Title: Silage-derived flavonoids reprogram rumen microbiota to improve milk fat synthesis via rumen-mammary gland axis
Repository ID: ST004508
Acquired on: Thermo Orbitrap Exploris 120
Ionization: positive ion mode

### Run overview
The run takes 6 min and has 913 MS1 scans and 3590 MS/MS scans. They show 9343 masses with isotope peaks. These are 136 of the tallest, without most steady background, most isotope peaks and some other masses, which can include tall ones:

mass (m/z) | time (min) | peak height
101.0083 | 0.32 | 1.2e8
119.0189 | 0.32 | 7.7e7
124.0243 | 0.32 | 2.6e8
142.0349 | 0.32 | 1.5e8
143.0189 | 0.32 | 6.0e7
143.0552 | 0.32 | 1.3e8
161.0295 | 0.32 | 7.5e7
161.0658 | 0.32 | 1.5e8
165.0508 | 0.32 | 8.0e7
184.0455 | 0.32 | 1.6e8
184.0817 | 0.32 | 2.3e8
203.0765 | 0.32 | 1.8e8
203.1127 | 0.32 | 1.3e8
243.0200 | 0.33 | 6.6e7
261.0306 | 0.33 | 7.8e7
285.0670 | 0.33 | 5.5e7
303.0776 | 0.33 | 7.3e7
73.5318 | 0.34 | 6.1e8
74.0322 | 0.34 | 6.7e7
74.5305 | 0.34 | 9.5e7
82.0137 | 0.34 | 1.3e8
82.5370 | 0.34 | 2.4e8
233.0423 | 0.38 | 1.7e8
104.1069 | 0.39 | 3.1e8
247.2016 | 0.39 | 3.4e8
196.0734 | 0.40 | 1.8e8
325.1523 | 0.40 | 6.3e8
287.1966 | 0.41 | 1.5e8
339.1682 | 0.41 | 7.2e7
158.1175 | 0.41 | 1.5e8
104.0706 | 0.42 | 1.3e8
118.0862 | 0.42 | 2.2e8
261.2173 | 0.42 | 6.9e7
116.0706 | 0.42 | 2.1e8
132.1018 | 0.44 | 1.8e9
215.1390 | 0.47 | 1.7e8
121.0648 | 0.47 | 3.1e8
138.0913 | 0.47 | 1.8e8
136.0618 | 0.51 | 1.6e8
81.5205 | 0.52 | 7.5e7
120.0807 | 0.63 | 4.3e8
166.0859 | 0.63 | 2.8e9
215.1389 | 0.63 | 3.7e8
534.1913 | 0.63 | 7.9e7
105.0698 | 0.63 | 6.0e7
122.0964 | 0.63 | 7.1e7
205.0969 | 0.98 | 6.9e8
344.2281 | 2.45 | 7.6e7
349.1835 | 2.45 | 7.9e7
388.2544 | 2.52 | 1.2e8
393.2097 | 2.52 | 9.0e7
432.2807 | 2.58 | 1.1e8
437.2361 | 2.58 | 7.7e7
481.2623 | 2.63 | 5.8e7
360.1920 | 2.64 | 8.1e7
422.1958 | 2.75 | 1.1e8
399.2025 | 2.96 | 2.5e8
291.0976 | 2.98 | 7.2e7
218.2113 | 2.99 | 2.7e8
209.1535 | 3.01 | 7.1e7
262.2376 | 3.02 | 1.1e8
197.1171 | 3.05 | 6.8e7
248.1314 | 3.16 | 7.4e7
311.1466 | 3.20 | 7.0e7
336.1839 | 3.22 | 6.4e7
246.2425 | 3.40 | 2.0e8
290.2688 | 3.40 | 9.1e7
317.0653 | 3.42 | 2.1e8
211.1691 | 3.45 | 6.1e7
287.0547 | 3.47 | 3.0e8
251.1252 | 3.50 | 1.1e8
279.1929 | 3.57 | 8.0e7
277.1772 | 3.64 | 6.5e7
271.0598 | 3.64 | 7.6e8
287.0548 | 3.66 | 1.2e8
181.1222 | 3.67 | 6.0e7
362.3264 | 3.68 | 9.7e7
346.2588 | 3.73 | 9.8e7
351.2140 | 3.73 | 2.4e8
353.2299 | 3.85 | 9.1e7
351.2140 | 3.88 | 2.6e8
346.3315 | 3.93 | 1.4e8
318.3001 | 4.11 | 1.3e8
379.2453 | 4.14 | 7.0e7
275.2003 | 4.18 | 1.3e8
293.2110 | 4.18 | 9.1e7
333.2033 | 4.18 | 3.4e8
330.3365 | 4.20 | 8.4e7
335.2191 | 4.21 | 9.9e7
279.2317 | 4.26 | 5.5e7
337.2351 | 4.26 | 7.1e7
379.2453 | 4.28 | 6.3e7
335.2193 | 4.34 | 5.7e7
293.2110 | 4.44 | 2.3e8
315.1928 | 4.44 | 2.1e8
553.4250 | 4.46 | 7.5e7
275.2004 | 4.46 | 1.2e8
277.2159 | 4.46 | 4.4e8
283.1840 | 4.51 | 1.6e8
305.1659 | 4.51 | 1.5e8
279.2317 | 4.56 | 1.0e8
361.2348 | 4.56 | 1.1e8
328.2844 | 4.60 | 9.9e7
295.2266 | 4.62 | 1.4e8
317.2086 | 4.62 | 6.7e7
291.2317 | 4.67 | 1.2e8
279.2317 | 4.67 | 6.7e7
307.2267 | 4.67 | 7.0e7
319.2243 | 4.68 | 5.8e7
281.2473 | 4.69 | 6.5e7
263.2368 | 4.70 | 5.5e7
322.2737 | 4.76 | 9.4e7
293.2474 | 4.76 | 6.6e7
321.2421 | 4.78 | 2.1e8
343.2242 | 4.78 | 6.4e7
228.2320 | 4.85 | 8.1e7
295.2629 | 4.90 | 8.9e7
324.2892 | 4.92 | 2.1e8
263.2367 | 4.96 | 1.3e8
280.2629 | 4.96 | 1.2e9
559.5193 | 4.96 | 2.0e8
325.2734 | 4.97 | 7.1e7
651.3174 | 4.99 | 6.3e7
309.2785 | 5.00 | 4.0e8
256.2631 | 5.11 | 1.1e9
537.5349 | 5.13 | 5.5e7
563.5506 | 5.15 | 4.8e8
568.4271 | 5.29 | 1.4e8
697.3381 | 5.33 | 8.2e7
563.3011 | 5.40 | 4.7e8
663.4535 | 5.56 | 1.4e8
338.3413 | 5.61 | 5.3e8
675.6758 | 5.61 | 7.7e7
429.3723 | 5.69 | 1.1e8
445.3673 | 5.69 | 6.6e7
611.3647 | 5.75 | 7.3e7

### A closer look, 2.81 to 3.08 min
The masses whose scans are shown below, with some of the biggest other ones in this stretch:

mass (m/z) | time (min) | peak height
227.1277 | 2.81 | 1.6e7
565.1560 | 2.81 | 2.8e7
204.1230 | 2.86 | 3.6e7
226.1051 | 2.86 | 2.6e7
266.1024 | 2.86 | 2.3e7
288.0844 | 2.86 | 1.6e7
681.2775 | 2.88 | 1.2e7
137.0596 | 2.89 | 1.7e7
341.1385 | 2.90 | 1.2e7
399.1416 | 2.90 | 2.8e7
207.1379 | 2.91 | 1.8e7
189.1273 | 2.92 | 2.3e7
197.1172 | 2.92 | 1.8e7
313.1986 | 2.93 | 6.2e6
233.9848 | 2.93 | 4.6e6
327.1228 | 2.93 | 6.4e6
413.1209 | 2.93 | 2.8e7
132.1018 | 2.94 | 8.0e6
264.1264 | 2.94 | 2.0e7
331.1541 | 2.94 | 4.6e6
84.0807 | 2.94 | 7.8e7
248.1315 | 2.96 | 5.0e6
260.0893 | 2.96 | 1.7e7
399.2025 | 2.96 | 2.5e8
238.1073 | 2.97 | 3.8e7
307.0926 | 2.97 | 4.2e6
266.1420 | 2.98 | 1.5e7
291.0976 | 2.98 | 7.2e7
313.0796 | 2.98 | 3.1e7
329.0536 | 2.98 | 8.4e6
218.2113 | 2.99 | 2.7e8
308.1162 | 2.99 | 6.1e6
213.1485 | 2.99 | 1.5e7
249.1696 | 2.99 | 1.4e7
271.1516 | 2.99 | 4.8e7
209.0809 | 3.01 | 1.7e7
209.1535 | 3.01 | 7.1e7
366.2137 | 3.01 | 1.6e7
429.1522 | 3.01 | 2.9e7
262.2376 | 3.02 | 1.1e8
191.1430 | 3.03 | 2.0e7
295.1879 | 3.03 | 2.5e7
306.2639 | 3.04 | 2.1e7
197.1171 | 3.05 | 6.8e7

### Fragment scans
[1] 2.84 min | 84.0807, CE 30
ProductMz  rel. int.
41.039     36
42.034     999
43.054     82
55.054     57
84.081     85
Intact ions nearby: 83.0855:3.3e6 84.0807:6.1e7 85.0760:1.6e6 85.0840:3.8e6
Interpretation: Ion formula C5H10N+; adduct and structure open. (p = 0.99).
Fragment ions: 42.034 C2H4N+; 43.054 C3H7+; 55.054 C4H7+; 84.081 precursor

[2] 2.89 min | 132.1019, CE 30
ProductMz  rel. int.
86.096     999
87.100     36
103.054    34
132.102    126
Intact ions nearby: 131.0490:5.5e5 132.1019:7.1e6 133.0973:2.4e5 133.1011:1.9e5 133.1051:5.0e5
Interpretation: Ion C6H14NO2+, likely [M+H]+ of C6H13NO2; structure open. (p = 0.99). Class: Carboxylic acids and derivatives.
Fragment ions: 86.096 C5H12N+; 132.102 precursor
Possible structures for C6H13NO2 [M+H]+ (probability): 2-(propylamino)propanoic acid, CCCNC(C)C(=O)O: 0.07; Leucine, CC(C)CC(N)C(=O)O: 0.07; other: 0.86

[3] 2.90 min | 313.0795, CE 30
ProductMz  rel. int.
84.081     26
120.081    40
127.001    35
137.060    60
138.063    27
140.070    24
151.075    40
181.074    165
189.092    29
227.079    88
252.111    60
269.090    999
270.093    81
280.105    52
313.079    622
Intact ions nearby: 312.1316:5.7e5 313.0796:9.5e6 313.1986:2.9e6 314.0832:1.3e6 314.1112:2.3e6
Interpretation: [M+Na]+ of C14H14N2O5; best candidate, uncertain: Malonyltryptophan, O=C(O)CC(=O)NC(Cc1c[nH]c2ccccc12)C(=O)O. (p = 0.59). Class: Carboxylic acids and derivatives.
Fragment ions: 120.081 C8H10N+; 137.060 C8H9O2+; 151.075 C9H11O2+; 181.074 C10H10N2Na+; 227.079 C11H12N2NaO2+; 269.090 C13H14N2NaO3+; 313.079 precursor
Possible structures for C14H14N2O5 [M+Na]+ (probability): Malonyltryptophan, O=C(O)CC(=O)NC(Cc1c[nH]c2ccccc12)C(=O)O: 0.59; other: 0.41

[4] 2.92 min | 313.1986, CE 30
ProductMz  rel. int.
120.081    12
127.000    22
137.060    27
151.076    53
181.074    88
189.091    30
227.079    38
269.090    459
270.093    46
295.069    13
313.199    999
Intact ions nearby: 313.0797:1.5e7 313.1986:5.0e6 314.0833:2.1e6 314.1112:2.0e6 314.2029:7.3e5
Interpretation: No confident match or formula. The spectrum may be mixed.

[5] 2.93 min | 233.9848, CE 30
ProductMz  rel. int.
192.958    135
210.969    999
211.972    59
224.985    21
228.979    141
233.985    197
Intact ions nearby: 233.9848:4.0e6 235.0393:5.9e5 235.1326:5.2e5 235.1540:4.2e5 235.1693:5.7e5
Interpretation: Reads as inorganic or metal-containing ion. (p = 0.80)

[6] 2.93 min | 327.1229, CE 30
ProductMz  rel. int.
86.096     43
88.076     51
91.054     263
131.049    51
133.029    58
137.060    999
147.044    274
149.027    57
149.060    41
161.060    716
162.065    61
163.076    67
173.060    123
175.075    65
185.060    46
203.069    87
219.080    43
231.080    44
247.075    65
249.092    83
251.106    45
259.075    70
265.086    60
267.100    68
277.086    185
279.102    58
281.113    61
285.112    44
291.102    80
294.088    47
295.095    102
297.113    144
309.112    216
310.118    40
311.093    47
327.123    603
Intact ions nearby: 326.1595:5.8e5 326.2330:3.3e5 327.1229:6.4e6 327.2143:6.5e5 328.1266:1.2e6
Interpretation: Ion formula C19H19O5+; adduct and structure open. (p = 1.00).
Fragment ions: 91.054 C7H7+; 131.049 C9H7O+; 133.029 C8H5O2+; 137.060 C8H9O2+; 147.044 C9H7O2+; 149.060 C9H9O2+; 161.060 C10H9O2+; 163.076 C10H11O2+; 173.060 C11H9O2+; 175.075 C11H11O2+; 185.060 C12H9O2+; 219.080 C16H11O+; 231.080 C17H11O+; 247.075 C17H11O2+; 249.092 C17H13O2+; 251.106 C17H15O2+; 259.075 C18H11O2+; 265.086 C17H13O3+; 277.086 C18H13O3+; 279.102 C18H15O3+; 285.112 C17H17O4+; 291.102 C19H15O3+; 297.113 C18H17O4+; 309.112 C19H17O4+; 327.123 precursor

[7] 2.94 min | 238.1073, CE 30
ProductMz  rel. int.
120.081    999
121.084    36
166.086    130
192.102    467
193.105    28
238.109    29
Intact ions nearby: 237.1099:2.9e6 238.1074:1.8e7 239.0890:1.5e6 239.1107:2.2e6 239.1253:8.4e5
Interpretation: [M+H]+ of C12H15NO4; best candidate, uncertain: N-lactoyl-phenylalanine, CC(O)C(=O)NC(Cc1ccccc1)C(=O)O. (p = 0.60). Class: Carboxylic acids and derivatives.
Fragment ions: 120.081 C8H10N+; 166.086 C9H12NO2+; 192.102 C11H14NO2+; 238.109 precursor
Possible structures for C12H15NO4 [M+H]+ (probability): N-lactoyl-phenylalanine, CC(O)C(=O)NC(Cc1ccccc1)C(=O)O: 0.60; 3-hydroxypropionyl phenylalanine, O=C(CCO)NC(Cc1ccccc1)C(=O)O: 0.07; other: 0.33

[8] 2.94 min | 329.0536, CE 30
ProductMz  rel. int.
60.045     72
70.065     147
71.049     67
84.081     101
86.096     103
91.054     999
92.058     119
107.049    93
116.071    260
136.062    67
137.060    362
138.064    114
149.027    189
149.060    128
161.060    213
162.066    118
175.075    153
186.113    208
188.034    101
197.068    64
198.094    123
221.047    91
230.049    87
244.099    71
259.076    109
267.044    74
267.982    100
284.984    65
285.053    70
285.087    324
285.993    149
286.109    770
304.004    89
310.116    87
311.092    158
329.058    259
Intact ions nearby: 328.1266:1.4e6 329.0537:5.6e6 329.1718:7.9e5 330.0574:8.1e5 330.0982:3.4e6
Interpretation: Comes out with scan 3, and the two masses fit one molecule, C14H14N2O5, as [M+Na]+ there and [M+K]+ here. [M+K]+ of C14H14N2O5; best candidate, uncertain: Malonyltryptophan, O=C(O)CC(=O)NC(Cc1c[nH]c2ccccc12)C(=O)O. (p = 0.62). Class: Carboxylic acids and derivatives. Another ion of the same compound would help confirm this.
Fragment ions: 60.045 C2H6NO+; 70.065 C4H8N+; 71.049 C4H7O+; 84.081 C5H10N+; 91.054 C7H7+; 107.049 C7H7O+; 116.071 C5H10NO2+; 137.060 C8H9O2+; 149.060 C9H9O2+; 161.060 C10H9O2+; 175.075 C11H11O2+; 188.034 C10H6NO3+; 221.047 C12H10KN2+

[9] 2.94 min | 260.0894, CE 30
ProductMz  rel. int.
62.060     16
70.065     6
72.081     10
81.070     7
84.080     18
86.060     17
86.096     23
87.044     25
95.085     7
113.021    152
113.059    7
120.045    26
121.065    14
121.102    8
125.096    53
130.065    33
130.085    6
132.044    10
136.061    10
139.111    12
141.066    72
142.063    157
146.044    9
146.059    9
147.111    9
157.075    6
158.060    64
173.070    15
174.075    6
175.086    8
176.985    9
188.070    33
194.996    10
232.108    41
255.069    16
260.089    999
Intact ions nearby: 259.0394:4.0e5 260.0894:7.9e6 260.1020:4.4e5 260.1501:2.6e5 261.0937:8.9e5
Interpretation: Elutes with scan 7, and the two masses fit one molecule, C12H15NO4, as [M+H]+ there and [M+Na]+ here. [M+Na]+ of C12H15NO4; best candidate, uncertain: N-lactoyl-phenylalanine, CC(O)C(=O)NC(Cc1ccccc1)C(=O)O. (p = 0.57). Class: Carboxylic acids and derivatives. Another ion of the same compound would help confirm this.
Fragment ions: 62.060 C2H8NO+; 72.081 C4H10N+; 81.070 C6H9+; 84.080 C5H10N+; 86.060 C4H8NO+; 86.096 C5H12N+; 87.044 C4H7O2+; 95.085 C7H11+; 113.021 C3H6NaO3+; 113.059 C6H9O2+; 120.045 C7H6NO+; 121.065 C8H9O+; 121.102 C9H13+; 125.096 C8H13O+; 130.065 C9H8N+; 132.044 C8H6NO+; 136.061 C4H10NO4+; 139.111 C9H15O+; 142.063 C8H9NNa+; 146.044 C5H8NO4+; 146.059 C9H8NO+; 158.060 C10H8NO+; 188.070 C11H10NO2+; 260.089 precursor

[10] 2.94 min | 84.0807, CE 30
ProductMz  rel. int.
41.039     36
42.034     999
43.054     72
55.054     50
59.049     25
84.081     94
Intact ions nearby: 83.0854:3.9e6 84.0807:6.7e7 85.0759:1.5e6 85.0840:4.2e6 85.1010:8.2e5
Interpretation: Ion formula C5H10N+; adduct and structure open. (p = 0.99). Class: Organonitrogen compounds.
Fragment ions: 42.034 C2H4N+; 43.054 C3H7+; 55.054 C4H7+; 84.081 precursor

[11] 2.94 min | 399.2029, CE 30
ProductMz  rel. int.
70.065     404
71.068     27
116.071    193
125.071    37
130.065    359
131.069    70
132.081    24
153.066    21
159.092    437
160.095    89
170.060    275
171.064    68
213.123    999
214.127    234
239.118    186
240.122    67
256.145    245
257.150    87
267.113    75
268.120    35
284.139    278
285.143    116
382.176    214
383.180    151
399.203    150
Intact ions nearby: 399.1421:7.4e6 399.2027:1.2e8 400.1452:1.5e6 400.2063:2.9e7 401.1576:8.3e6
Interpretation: [M+H]+ of C21H26N4O4; probably NC(Cc1c[nH]c2ccccc12)C(=O)N1CCCC1C(=O)N1CCCC1C(=O)O or a near isomer. (p = 0.75).
Fragment ions: 70.065 C4H8N+; 116.071 C5H10NO2+; 130.065 C9H8N+; 159.092 C10H11N2+; 170.060 C11H8NO+; 213.123 C10H17N2O3+; 239.118 C15H15N2O+; 256.145 C15H18N3O+; 267.113 C16H15N2O2+; 284.139 C16H18N3O2+; 382.176 C21H24N3O4+; 399.203 precursor

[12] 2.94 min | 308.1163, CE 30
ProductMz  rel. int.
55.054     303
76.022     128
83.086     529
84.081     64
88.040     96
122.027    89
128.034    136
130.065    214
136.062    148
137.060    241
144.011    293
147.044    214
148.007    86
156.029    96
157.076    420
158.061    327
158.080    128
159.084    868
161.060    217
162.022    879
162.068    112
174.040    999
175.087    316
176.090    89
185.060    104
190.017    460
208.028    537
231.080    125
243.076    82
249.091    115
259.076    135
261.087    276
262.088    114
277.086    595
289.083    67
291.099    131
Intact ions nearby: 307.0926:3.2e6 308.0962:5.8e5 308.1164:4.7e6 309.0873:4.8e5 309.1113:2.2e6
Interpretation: By mass alone: 174.040 C6H8NO5+, 157.076 C10H9N2+, 136.062 C5H6N5+, 130.065 C9H8N+, 128.034 C5H6NO3+, 88.040 C3H6NO2+, 84.081 C5H10N+, 83.086 C6H11+, 55.054 C4H7+. Possible markers: 130.065 (indole methylene). Ranked ion formulas (unconfirmed): C12H22NO6S+ 0.30.

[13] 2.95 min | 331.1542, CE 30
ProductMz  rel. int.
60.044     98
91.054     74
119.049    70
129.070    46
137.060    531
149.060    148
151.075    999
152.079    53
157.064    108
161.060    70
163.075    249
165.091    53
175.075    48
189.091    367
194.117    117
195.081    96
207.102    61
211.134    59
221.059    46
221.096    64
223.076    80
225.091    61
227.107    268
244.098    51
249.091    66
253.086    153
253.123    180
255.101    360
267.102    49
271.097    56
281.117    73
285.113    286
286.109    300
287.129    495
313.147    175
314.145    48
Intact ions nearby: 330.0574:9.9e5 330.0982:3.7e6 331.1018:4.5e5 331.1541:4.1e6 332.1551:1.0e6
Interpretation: Ion C19H23O5+, likely [M+H]+ of C19H22O5; structure open. (p = 0.93).
Fragment ions: 91.054 C7H7+; 119.049 C8H7O+; 129.070 C10H9+; 137.060 C8H9O2+; 149.060 C9H9O2+; 151.075 C9H11O2+; 157.064 C11H9O+; 161.060 C10H9O2+; 163.075 C10H11O2+; 165.091 C10H13O2+; 175.075 C11H11O2+; 189.091 C12H13O2+; 195.081 C14H11O+; 207.102 C12H15O3+; 211.134 C12H19O3+; 221.096 C16H13O+; 225.091 C15H13O2+; 227.107 C15H15O2+; 249.091 C17H13O2+; 253.086 C16H13O3+; 253.123 C17H17O2+; 255.101 C16H15O3+; 267.102 C17H15O3+; 271.097 C16H15O4+; 281.117 C18H17O3+; 285.113 C17H17O4+

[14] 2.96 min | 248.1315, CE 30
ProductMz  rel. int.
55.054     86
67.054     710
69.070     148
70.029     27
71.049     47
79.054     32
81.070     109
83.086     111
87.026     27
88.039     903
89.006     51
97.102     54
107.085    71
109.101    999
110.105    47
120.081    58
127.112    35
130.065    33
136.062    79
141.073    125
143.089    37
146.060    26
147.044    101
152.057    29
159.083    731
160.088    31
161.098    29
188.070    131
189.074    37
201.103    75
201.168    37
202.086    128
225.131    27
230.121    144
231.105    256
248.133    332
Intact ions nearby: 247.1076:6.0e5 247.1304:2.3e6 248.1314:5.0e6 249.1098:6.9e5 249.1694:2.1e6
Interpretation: Ion C11H22NO3S+, likely [M+H]+ of C11H21NO3S; structure open. (p = 0.77).
Fragment ions: 55.054 C4H7+; 67.054 C5H7+; 69.070 C5H9+; 71.049 C4H7O+; 81.070 C6H9+; 83.086 C6H11+; 88.039 C3H6NO2+; 89.006 C3H5OS+; 97.102 C7H13+; 107.085 C8H11+; 109.101 C8H13+; 120.081 C8H10N+; 141.073 C8H13S+; 159.083 C8H15OS+; 230.121 C11H20NO2S+; 231.105 C11H19O3S+; 248.133 precursor

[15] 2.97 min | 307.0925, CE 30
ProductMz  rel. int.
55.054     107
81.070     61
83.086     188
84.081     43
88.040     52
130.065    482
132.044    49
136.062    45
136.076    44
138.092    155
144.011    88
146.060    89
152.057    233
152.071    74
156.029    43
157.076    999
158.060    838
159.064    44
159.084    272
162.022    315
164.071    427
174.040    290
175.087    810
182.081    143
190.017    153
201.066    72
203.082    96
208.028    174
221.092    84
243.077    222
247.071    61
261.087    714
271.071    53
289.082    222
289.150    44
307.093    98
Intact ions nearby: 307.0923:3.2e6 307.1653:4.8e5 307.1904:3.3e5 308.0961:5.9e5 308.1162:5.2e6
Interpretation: Ion C14H15N2O6+, likely [M+H]+ of C14H14N2O6; structure open. (p = 0.92).
Fragment ions: 55.054 C4H7+; 81.070 C6H9+; 83.086 C6H11+; 84.081 C5H10N+; 88.040 C3H6NO2+; 130.065 C9H8N+; 132.044 C8H6NO+; 136.076 C8H10NO+; 138.092 C8H12NO+; 146.060 C9H8NO+; 152.071 C8H10NO2+; 156.029 C6H6NO4+; 157.076 C10H9N2+; 158.060 C10H8NO+; 164.071 C9H10NO2+; 174.040 C6H8NO5+; 175.087 C10H11N2O+; 182.081 C9H12NO3+; 201.066 C11H9N2O2+; 203.082 C11H11N2O2+; 221.092 C11H13N2O3+; 243.077 C13H11N2O3+; 247.071 C12H11N2O4+; 261.087 C13H13N2O4+; 271.071 C14H11N2O4+; 289.082 C14H13N2O5+; 307.093 precursor

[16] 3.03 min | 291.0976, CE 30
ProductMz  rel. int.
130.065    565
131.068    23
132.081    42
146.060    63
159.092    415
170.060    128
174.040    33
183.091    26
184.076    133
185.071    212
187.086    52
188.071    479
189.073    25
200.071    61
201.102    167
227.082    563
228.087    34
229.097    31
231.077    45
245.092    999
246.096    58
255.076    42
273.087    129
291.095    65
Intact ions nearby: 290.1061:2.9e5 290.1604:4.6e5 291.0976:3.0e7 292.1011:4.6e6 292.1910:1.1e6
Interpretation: Elutes with scan 3, and the two masses fit one molecule, C14H14N2O5, as [M+Na]+ there and [M+H]+ here. [M+H]+ of C14H14N2O5; best candidate, uncertain: Malonyltryptophan, O=C(O)CC(=O)NC(Cc1c[nH]c2ccccc12)C(=O)O. (p = 0.68). Class: Carboxylic acids and derivatives.
Fragment ions: 130.065 C9H8N+; 132.081 C9H10N+; 146.060 C9H8NO+; 159.092 C10H11N2+; 170.060 C11H8NO+; 184.076 C12H10NO+; 185.071 C11H9N2O+; 187.086 C11H11N2O+; 188.071 C11H10NO2+; 200.071 C12H10NO2+; 201.102 C12H13N2O+; 227.082 C13H11N2O2+; 231.077 C12H11N2O3+; 245.092 C13H13N2O3+; 255.076 C14H11N2O3+; 273.087 C14H13N2O4+; 291.095 precursor
Possible structures for C14H14N2O5 [M+H]+ (probability): Malonyltryptophan, O=C(O)CC(=O)NC(Cc1c[nH]c2ccccc12)C(=O)O: 0.68; other: 0.32

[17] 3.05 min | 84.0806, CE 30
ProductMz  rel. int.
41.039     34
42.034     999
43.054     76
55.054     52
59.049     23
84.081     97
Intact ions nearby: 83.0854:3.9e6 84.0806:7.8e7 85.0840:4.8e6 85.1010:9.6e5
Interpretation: Ion formula C5H10N+; adduct and structure open. May be an in-source fragment. (p = 0.99).
Fragment ions: 42.034 C2H4N+; 43.054 C3H7+; 55.054 C4H7+; 84.081 precursor

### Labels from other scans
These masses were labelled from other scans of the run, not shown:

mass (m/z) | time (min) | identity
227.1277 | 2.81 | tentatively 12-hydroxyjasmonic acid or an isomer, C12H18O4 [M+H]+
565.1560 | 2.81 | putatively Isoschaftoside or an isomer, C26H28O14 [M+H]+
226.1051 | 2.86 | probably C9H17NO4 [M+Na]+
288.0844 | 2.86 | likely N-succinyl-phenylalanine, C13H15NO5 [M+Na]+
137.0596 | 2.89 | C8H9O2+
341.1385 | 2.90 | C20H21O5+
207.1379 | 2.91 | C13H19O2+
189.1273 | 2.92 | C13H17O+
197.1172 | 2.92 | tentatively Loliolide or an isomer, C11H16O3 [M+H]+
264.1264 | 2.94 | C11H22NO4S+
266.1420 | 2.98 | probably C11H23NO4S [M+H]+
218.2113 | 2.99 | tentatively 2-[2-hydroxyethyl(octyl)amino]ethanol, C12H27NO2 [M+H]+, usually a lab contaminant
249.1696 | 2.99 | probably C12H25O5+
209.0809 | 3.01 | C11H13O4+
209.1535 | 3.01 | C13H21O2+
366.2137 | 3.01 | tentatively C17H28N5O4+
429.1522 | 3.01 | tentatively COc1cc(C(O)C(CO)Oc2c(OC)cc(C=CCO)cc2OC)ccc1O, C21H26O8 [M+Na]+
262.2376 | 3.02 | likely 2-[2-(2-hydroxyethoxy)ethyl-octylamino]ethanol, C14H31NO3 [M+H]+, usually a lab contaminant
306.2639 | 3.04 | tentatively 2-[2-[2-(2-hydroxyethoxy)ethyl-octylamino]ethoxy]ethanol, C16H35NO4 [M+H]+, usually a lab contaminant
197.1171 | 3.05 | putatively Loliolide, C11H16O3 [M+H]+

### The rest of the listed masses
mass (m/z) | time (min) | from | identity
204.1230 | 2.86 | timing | probably [M+H]+ of the molecule that gives 226.1051 (C9H17NO4)
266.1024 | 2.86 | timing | probably [M+H]+ of the molecule that gives 288.0844 (likely N-succinyl-phenylalanine)
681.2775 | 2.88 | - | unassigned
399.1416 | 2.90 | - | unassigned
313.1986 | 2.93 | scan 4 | unassigned
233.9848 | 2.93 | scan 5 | probably an inorganic or metal-containing ion
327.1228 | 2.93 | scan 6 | C19H19O5+
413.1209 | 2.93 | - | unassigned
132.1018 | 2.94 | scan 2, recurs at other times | probably C6H13NO2 [M+H]+ (perhaps background, or a peak's tail)
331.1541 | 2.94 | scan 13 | probably C19H22O5 [M+H]+
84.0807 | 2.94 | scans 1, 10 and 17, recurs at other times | C5H10N+ (perhaps background, or a peak's tail)
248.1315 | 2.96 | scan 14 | probably C11H21NO3S [M+H]+
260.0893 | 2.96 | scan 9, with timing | probably [M+Na]+ of the molecule that gives 238.1073 (tentatively N-lactoyl-phenylalanine)
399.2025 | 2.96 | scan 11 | likely NC(Cc1c[nH]c2ccccc12)C(=O)N1CCCC1C(=O)N1CCCC1C(=O)O or an isomer, C21H26N4O4 [M+H]+
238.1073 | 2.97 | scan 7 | tentatively N-lactoyl-phenylalanine, C12H15NO4 [M+H]+
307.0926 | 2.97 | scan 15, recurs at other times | probably C14H14N2O6 [M+H]+ (perhaps background, or a peak's tail)
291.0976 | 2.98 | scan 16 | tentatively Malonyltryptophan, C14H14N2O5 [M+H]+
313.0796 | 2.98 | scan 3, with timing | probably [M+Na]+ of the molecule that gives 291.0976 (tentatively Malonyltryptophan)
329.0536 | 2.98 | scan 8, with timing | probably [M+K]+ of the molecule that gives 291.0976 (tentatively Malonyltryptophan)
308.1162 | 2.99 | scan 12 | unassigned
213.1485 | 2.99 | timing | probably [M+H-2H2O]+ of the molecule that gives 249.1696 (C12H24O5)
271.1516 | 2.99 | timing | probably [M+Na]+ of the molecule that gives 249.1696 (C12H24O5)
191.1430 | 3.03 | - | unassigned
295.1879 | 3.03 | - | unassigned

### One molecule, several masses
- At 2.86 min, 2 masses probably come from one molecule, C9H17NO4: 226.1051 [M+Na]+ and 204.1230 [M+H]+.
- At 2.86 min, 2 masses probably come from one molecule, likely N-succinyl-phenylalanine (C13H15NO5): 288.0844 [M+Na]+ and 266.1024 [M+H]+.
- At 2.97 min, 2 masses probably come from one molecule, tentatively N-lactoyl-phenylalanine (C12H15NO4): 238.1073 [M+H]+ and 260.0893 [M+Na]+.
- At 2.98 min, 3 masses probably come from one molecule, tentatively Malonyltryptophan (C14H14N2O5): 291.0976 [M+H]+, 313.0796 [M+Na]+ and 329.0536 [M+K]+.
- At 2.99 min, 3 masses probably come from one molecule, C12H24O5: 249.1696 [M+H]+, 271.1516 [M+Na]+ and 213.1485 [M+H-2H2O]+.